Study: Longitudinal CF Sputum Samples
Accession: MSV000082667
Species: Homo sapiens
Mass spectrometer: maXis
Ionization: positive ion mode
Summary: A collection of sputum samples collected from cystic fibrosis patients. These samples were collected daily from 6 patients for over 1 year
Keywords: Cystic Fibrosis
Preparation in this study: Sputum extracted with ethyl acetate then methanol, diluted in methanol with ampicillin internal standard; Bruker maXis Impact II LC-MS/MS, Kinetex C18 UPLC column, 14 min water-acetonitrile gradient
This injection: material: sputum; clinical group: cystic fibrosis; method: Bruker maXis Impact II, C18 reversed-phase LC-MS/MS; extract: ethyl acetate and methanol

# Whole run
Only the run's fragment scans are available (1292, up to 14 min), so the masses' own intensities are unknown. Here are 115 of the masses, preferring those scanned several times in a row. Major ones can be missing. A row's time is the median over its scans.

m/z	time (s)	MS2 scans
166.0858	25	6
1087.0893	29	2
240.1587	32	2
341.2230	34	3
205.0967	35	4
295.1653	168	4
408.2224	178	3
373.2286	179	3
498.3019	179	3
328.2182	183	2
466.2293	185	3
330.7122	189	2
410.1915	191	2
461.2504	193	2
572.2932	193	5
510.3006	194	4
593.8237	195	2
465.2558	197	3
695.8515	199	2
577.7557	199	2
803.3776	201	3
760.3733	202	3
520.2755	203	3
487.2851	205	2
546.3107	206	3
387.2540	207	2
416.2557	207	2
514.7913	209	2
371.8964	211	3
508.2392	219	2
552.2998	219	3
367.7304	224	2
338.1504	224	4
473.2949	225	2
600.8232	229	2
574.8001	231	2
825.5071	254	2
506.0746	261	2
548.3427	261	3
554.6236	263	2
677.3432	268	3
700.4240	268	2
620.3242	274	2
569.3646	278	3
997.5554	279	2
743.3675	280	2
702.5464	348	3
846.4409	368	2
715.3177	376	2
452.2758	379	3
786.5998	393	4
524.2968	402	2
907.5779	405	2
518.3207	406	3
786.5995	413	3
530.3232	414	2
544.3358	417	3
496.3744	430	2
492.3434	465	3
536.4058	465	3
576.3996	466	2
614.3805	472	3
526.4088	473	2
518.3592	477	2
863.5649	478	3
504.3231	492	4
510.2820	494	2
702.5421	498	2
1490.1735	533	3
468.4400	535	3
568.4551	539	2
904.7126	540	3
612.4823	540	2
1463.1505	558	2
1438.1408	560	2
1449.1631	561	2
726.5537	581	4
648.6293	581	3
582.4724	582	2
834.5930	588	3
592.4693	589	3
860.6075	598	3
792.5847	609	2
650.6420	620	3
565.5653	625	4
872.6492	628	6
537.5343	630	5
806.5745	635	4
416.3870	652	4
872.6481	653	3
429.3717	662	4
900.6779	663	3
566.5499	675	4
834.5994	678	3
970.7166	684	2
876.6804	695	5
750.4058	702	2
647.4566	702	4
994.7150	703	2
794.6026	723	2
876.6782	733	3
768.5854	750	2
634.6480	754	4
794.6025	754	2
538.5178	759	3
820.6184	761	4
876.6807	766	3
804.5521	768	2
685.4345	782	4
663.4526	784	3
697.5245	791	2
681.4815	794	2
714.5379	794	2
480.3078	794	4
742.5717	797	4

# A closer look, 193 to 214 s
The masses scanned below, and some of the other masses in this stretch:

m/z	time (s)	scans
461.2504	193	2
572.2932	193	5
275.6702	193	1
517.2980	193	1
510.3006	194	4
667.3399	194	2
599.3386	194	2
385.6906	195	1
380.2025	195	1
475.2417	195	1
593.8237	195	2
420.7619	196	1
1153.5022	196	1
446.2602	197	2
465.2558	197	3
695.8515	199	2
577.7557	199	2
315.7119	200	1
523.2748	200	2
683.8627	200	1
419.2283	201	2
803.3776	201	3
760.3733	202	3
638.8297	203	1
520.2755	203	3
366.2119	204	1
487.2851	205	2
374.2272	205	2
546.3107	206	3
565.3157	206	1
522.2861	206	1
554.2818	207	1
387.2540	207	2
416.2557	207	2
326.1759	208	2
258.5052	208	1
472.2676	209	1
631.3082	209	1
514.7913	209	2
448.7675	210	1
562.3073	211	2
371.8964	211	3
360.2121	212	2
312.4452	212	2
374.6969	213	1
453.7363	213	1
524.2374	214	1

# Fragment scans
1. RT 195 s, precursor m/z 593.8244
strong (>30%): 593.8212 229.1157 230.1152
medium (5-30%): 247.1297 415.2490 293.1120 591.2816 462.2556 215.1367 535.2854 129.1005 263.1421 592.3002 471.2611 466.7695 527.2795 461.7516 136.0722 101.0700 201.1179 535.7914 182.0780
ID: Low-mass fragments fit 101.0700 C4H9N2O+. No confident formula. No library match.

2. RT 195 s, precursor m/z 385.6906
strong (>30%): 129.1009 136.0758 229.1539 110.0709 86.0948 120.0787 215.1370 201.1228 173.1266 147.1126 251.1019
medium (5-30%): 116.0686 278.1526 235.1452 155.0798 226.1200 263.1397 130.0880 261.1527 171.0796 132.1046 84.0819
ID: Low-mass fragments fit 147.1126 C6H15N2O2+, 110.0709 C5H8N3+. No confident formula. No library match.

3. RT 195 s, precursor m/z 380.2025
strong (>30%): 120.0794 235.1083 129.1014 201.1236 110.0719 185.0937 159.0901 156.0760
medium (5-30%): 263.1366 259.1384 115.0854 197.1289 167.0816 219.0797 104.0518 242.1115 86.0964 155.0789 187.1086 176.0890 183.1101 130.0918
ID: Low-mass fragments fit 156.0760 C6H10N3O2+, 129.1014 C6H13N2O+, 86.0964 C5H12N+. No confident formula. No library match.

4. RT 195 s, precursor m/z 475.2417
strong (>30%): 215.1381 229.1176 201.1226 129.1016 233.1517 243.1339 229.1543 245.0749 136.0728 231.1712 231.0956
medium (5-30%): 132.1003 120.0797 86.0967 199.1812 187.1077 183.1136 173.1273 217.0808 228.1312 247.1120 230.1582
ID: Low-mass fragments fit 129.1016 C6H13N2O+, 86.0967 C5H12N+. No confident formula. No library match.

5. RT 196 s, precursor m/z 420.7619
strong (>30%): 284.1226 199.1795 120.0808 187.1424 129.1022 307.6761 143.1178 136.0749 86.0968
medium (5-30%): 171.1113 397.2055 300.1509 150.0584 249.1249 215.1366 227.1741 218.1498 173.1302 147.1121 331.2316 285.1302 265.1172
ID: Low-mass fragments fit 147.1121 C6H15N2O2+, 143.1178 C7H15N2O+, 136.0749 C8H10NO+, 129.1022 C6H13N2O+, 120.0808 C8H10N+. No confident formula. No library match.

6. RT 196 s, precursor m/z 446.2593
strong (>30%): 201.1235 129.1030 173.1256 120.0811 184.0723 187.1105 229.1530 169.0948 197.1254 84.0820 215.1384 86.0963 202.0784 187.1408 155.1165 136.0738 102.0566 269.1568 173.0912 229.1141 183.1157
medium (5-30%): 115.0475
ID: Low-mass fragments fit 173.0912 C7H13N2O3+, 86.0963 C5H12N+. No confident formula. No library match.

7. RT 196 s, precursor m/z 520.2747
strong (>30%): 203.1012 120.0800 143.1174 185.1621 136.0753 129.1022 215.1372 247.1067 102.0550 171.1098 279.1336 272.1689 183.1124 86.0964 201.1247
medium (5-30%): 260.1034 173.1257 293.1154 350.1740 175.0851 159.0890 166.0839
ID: Tentative composition C25H38N5O7+. This scan alone may not settle the call.
Annotated peaks:
- 350.1740 = C22H24NO3+
- 279.1336 = C14H19N2O4+
- 260.1034 = C15H16O4+•
- 247.1067 = C13H15N2O3+
- 203.1012 = C8H15N2O4+
- 201.1247 = C12H15N3+•
- 183.1124 = C9H15N2O2+
- 143.1174 = C7H15N2O+
- 136.0753 = C8H10NO+
- 129.1022 = C6H13N2O+
- 120.0800 = C8H10N+
- 102.0550 = C4H8NO2+
- 86.0964 = C5H12N+

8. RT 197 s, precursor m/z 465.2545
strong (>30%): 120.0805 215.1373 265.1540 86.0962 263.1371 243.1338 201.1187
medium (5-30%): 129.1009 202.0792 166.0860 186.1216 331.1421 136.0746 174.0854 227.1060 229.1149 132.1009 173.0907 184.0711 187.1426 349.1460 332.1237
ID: Low-mass fragments fit 166.0860 C9H12NO2+, 120.0805 C8H10N+, 86.0962 C5H12N+. No confident formula. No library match.

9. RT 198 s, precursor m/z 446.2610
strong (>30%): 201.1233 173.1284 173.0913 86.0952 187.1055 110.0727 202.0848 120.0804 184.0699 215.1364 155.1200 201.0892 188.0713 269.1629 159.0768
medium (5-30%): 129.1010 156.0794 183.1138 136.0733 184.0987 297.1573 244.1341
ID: Low-mass fragments fit 173.1284 C8H17N2O2+, 173.0913 C7H13N2O3+, 120.0804 C8H10N+. No confident formula. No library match.

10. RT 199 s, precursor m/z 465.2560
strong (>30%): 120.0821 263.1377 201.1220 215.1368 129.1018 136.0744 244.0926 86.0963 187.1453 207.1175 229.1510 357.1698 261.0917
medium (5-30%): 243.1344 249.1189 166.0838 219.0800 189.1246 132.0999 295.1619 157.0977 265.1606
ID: Low-mass fragments fit 129.1018 C6H13N2O+, 86.0963 C5H12N+. No confident formula. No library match.

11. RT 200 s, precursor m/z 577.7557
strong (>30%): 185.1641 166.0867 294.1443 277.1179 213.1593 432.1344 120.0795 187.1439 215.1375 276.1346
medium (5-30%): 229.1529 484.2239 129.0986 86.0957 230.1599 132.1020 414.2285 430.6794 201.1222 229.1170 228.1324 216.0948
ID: Low-mass fragments fit 132.1020 C6H14NO2+, 86.0957 C5H12N+. No confident formula. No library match.

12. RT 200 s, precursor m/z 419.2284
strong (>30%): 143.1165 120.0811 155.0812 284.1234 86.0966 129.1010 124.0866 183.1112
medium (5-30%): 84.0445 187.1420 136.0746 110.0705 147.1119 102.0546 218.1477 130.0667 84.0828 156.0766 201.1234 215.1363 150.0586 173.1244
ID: Low-mass fragments fit 156.0766 C6H10N3O2+, 155.0812 C7H11N2O2+, 147.1119 C6H15N2O2+, 124.0866 C6H10N3+, 110.0705 C5H8N3+, 102.0546 C4H8NO2+, 86.0966 C5H12N+, 84.0445 C4H6NO+. No confident formula. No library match.

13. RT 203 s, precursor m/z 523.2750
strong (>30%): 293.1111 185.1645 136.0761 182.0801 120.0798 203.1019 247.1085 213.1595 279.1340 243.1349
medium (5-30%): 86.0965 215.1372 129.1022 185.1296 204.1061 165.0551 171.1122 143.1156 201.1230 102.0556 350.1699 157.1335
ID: Ion C25H39N4O8+, likely [M+H]+ of C25H38N4O8; structure open. Class: Polypeptides.
Annotated peaks:
- 350.1699 = C17H24N3O5+
- 279.1340 = C14H19N2O4+
- 243.1349 = C14H17N3O+•
- 213.1595 = C11H21N2O2+
- 203.1019 = C8H15N2O4+
- 201.1230 = C9H17N2O3+
- 185.1645 = C10H21N2O+
- 182.0801 = C9H12NO3+
- 171.1122 = C8H15N2O2+
- 157.1335 = C8H17N2O+
- 136.0761 = C8H10NO+
- 129.1022 = C6H13N2O+
- 120.0798 = C8H10N+
- 102.0556 = C4H8NO2+
- 86.0965 = C5H12N+

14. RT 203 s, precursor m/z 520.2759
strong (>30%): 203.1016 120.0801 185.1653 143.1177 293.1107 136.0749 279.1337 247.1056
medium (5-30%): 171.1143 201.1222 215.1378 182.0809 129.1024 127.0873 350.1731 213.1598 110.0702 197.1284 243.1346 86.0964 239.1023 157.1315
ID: Tentative composition C25H38N5O7+. This scan alone may not settle the call.
Annotated peaks:
- 350.1731 = C22H24NO3+
- 293.1107 = C12H15N5O4+•
- 279.1337 = C14H19N2O4+
- 247.1056 = C11H13N5O2+•
- 239.1023 = C11H15N2O4+
- 215.1378 = C10H19N2O3+
- 213.1598 = C11H21N2O2+
- 203.1016 = C8H15N2O4+
- 201.1222 = C9H17N2O3+
- 197.1284 = C10H17N2O2+
- 182.0809 = C9H12NO3+
- 143.1177 = C7H15N2O+
- 136.0749 = C8H10NO+
- 129.1024 = C6H13N2O+
- 120.0801 = C8H10N+
- 110.0702 = C5H8N3+
- 86.0964 = C5H12N+

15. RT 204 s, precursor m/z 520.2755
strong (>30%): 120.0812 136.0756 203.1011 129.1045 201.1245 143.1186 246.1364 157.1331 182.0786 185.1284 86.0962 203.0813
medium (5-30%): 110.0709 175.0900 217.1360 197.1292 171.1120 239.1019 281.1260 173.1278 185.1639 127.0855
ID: Tentative composition C25H38N5O7+. This scan alone may not settle the call.
Annotated peaks:
- 281.1260 = C15H15N5O+•
- 246.1364 = C14H18N2O2+•
- 239.1019 = C11H15N2O4+
- 203.1011 = C8H15N2O4+
- 203.0813 = C11H11N2O2+
- 201.1245 = C12H15N3+•
- 185.1639 = C10H21N2O+
- 185.1284 = C9H17N2O2+
- 173.1278 = C8H17N2O2+
- 171.1120 = C8H15N2O2+
- 157.1331 = C8H17N2O+
- 136.0756 = C8H10NO+
- 127.0855 = C6H11N2O+
- 120.0812 = C8H10N+
- 110.0709 = C5H8N3+
- 86.0962 = C5H12N+

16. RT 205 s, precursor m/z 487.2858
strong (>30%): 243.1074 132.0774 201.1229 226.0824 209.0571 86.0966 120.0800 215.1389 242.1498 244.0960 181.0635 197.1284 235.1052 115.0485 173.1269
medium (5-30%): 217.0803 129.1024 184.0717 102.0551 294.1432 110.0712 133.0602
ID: Tentative composition C21H39N6O7+.
Annotated peaks:
- 294.1432 = C14H20N3O4+
- 244.0960 = C14H14NO3+
- 243.1074 = C9H15N4O4+
- 242.1498 = C11H20N3O3+
- 235.1052 = C10H13N5O2+•
- 217.0803 = C8H13N2O5+
- 215.1389 = C10H19N2O3+
- 201.1229 = C9H17N2O3+
- 197.1284 = C10H17N2O2+
- 181.0635 = C13H9O+
- 133.0602 = C4H9N2O3+
- 129.1024 = C6H13N2O+
- 120.0800 = C8H10N+
- 110.0712 = C5H8N3+
- 102.0551 = C4H8NO2+
- 86.0966 = C5H12N+

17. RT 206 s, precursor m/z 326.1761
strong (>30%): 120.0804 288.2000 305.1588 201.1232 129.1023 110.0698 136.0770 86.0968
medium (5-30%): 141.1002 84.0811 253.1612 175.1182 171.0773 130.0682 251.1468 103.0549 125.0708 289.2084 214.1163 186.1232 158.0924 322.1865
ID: Low-mass fragments fit 129.1023 C6H13N2O+, 125.0708 C6H9N2O+, 120.0804 C8H10N+, 84.0811 C5H10N+. No confident formula. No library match.

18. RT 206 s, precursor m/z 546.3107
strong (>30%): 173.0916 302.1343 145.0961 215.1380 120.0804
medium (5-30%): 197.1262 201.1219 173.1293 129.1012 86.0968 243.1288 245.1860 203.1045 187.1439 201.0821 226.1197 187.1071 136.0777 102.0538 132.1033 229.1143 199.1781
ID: Tentative composition C24H44N5O9+. The call may need more than this one scan.
Annotated peaks:
- 302.1343 = C12H20N3O6+
- 245.1860 = C12H25N2O3+
- 243.1288 = C6H19N4O6+
- 229.1143 = C5H17N4O6+
- 215.1380 = C10H19N2O3+
- 203.1045 = C11H13N3O+•
- 201.1219 = C9H17N2O3+
- 197.1262 = C8H15N5O+•
- 187.1439 = C9H19N2O2+
- 187.1071 = C8H15N2O3+
- 173.0916 = C7H13N2O3+
- 145.0961 = C6H13N2O2+
- 129.1012 = C6H13N2O+
- 120.0804 = C8H10N+
- 102.0538 = C4H8NO2+
- 86.0968 = C5H12N+

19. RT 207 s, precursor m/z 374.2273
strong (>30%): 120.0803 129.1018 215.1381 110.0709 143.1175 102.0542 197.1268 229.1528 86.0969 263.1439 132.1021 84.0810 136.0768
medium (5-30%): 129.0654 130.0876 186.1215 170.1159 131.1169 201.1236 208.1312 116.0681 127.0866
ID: Tentative composition C17H32N3O6+.
Annotated peaks:
- 215.1381 = C10H19N2O3+
- 201.1236 = C9H17N2O3+
- 197.1268 = C10H17N2O2+
- 143.1175 = C7H15N2O+
- 132.1021 = C6H14NO2+
- 131.1169 = C6H15N2O+
- 129.1018 = C6H13N2O+
- 129.0654 = C5H9N2O2+
- 127.0866 = C6H11N2O+
- 120.0803 = C8H10N+
- 110.0709 = C5H8N3+
- 102.0542 = C4H8NO2+
- 86.0969 = C5H12N+
- 84.0810 = C5H10N+
Possible structures for C17H31N3O6 [M+H]+ (probability):
- Leu-Glu-Leu, CC(C)CC(N)C(=O)NC(CCC(=O)O)C(=O)NC(CC(C)C)C(=O)O: 0.04
- Glu-Ile-Leu, CCC(C)C(NC(=O)C(N)CCC(=O)O)C(=O)NC(CC(C)C)C(=O)O: 0.04
- Ile-Glu-Ile, CCC(C)C(N)C(=O)NC(CCC(=O)O)C(=O)NC(C(=O)O)C(C)CC: 0.04
- Glu-Leu-Ile, CCC(C)C(NC(=O)C(CC(C)C)NC(=O)C(N)CCC(=O)O)C(=O)O: 0.04
- other: 0.84

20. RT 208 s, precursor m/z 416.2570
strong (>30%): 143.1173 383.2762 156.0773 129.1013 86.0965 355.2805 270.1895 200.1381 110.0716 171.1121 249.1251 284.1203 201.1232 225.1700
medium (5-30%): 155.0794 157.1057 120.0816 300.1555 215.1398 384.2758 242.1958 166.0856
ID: Low-mass fragments fit 171.1121 C8H15N2O2+, 143.1173 C7H15N2O+, 86.0965 C5H12N+. Ranked ion formulas (unconfirmed): C20H38N3O4S+, score 0.09. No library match.

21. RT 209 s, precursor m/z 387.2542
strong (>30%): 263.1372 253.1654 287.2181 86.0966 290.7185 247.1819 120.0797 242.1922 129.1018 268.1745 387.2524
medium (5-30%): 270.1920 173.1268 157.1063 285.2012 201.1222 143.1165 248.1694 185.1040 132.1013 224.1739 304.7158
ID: Low-mass fragments fit 132.1013 C6H14NO2+, 129.1018 C6H13N2O+, 86.0966 C5H12N+. No confident formula. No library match.

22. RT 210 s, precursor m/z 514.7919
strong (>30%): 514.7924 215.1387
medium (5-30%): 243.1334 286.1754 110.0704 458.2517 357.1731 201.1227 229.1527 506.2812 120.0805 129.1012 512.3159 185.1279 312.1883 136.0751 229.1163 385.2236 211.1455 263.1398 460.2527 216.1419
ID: Low-mass fragments fit 136.0751 C8H10NO+, 120.0805 C8H10N+, 110.0704 C5H8N3+. No confident formula. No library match.

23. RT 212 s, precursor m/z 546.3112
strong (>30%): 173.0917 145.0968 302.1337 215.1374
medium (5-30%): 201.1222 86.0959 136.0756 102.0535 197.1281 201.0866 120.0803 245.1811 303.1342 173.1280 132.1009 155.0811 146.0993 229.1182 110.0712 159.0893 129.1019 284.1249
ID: Tentative composition C24H44N5O9+.
Annotated peaks:
- 302.1337 = C12H20N3O6+
- 229.1182 = C10H17N2O4+
- 215.1374 = C10H19N2O3+
- 201.1222 = C9H17N2O3+
- 201.0866 = C8H13N2O4+
- 197.1281 = C10H17N2O2+
- 173.1280 = C8H17N2O2+
- 173.0917 = C7H13N2O3+
- 155.0811 = C7H11N2O2+
- 145.0968 = C6H13N2O2+
- 136.0756 = C8H10NO+
- 132.1009 = C6H14NO2+
- 129.1019 = C6H13N2O+
- 120.0803 = C8H10N+
- 110.0712 = C5H8N3+
- 86.0959 = C5H12N+

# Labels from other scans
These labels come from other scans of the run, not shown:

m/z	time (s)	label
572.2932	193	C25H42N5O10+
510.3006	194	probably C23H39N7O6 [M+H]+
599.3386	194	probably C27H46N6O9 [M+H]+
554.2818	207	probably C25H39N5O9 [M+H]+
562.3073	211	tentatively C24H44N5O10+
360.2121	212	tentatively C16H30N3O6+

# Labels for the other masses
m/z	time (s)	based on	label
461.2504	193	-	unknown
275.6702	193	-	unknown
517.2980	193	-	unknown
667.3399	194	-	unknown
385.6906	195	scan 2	unknown
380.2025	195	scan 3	unknown
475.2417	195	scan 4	unknown
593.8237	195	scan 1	unknown
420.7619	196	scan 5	unknown
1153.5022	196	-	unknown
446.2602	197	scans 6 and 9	unknown
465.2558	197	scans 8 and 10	unknown
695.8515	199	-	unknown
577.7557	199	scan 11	unknown
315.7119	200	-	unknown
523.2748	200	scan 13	probably C25H38N4O8 [M+H]+
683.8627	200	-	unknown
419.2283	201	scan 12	unknown
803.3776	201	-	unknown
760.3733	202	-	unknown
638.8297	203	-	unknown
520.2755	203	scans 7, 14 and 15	tentatively C25H38N5O7+
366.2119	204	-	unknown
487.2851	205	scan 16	tentatively C21H39N6O7+
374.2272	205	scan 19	tentatively C17H32N3O6+
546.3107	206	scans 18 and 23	tentatively C24H44N5O9+
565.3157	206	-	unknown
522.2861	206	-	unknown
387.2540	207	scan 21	unknown
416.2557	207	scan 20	unknown
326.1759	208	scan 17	unknown
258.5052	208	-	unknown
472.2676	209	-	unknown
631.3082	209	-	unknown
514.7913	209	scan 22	unknown
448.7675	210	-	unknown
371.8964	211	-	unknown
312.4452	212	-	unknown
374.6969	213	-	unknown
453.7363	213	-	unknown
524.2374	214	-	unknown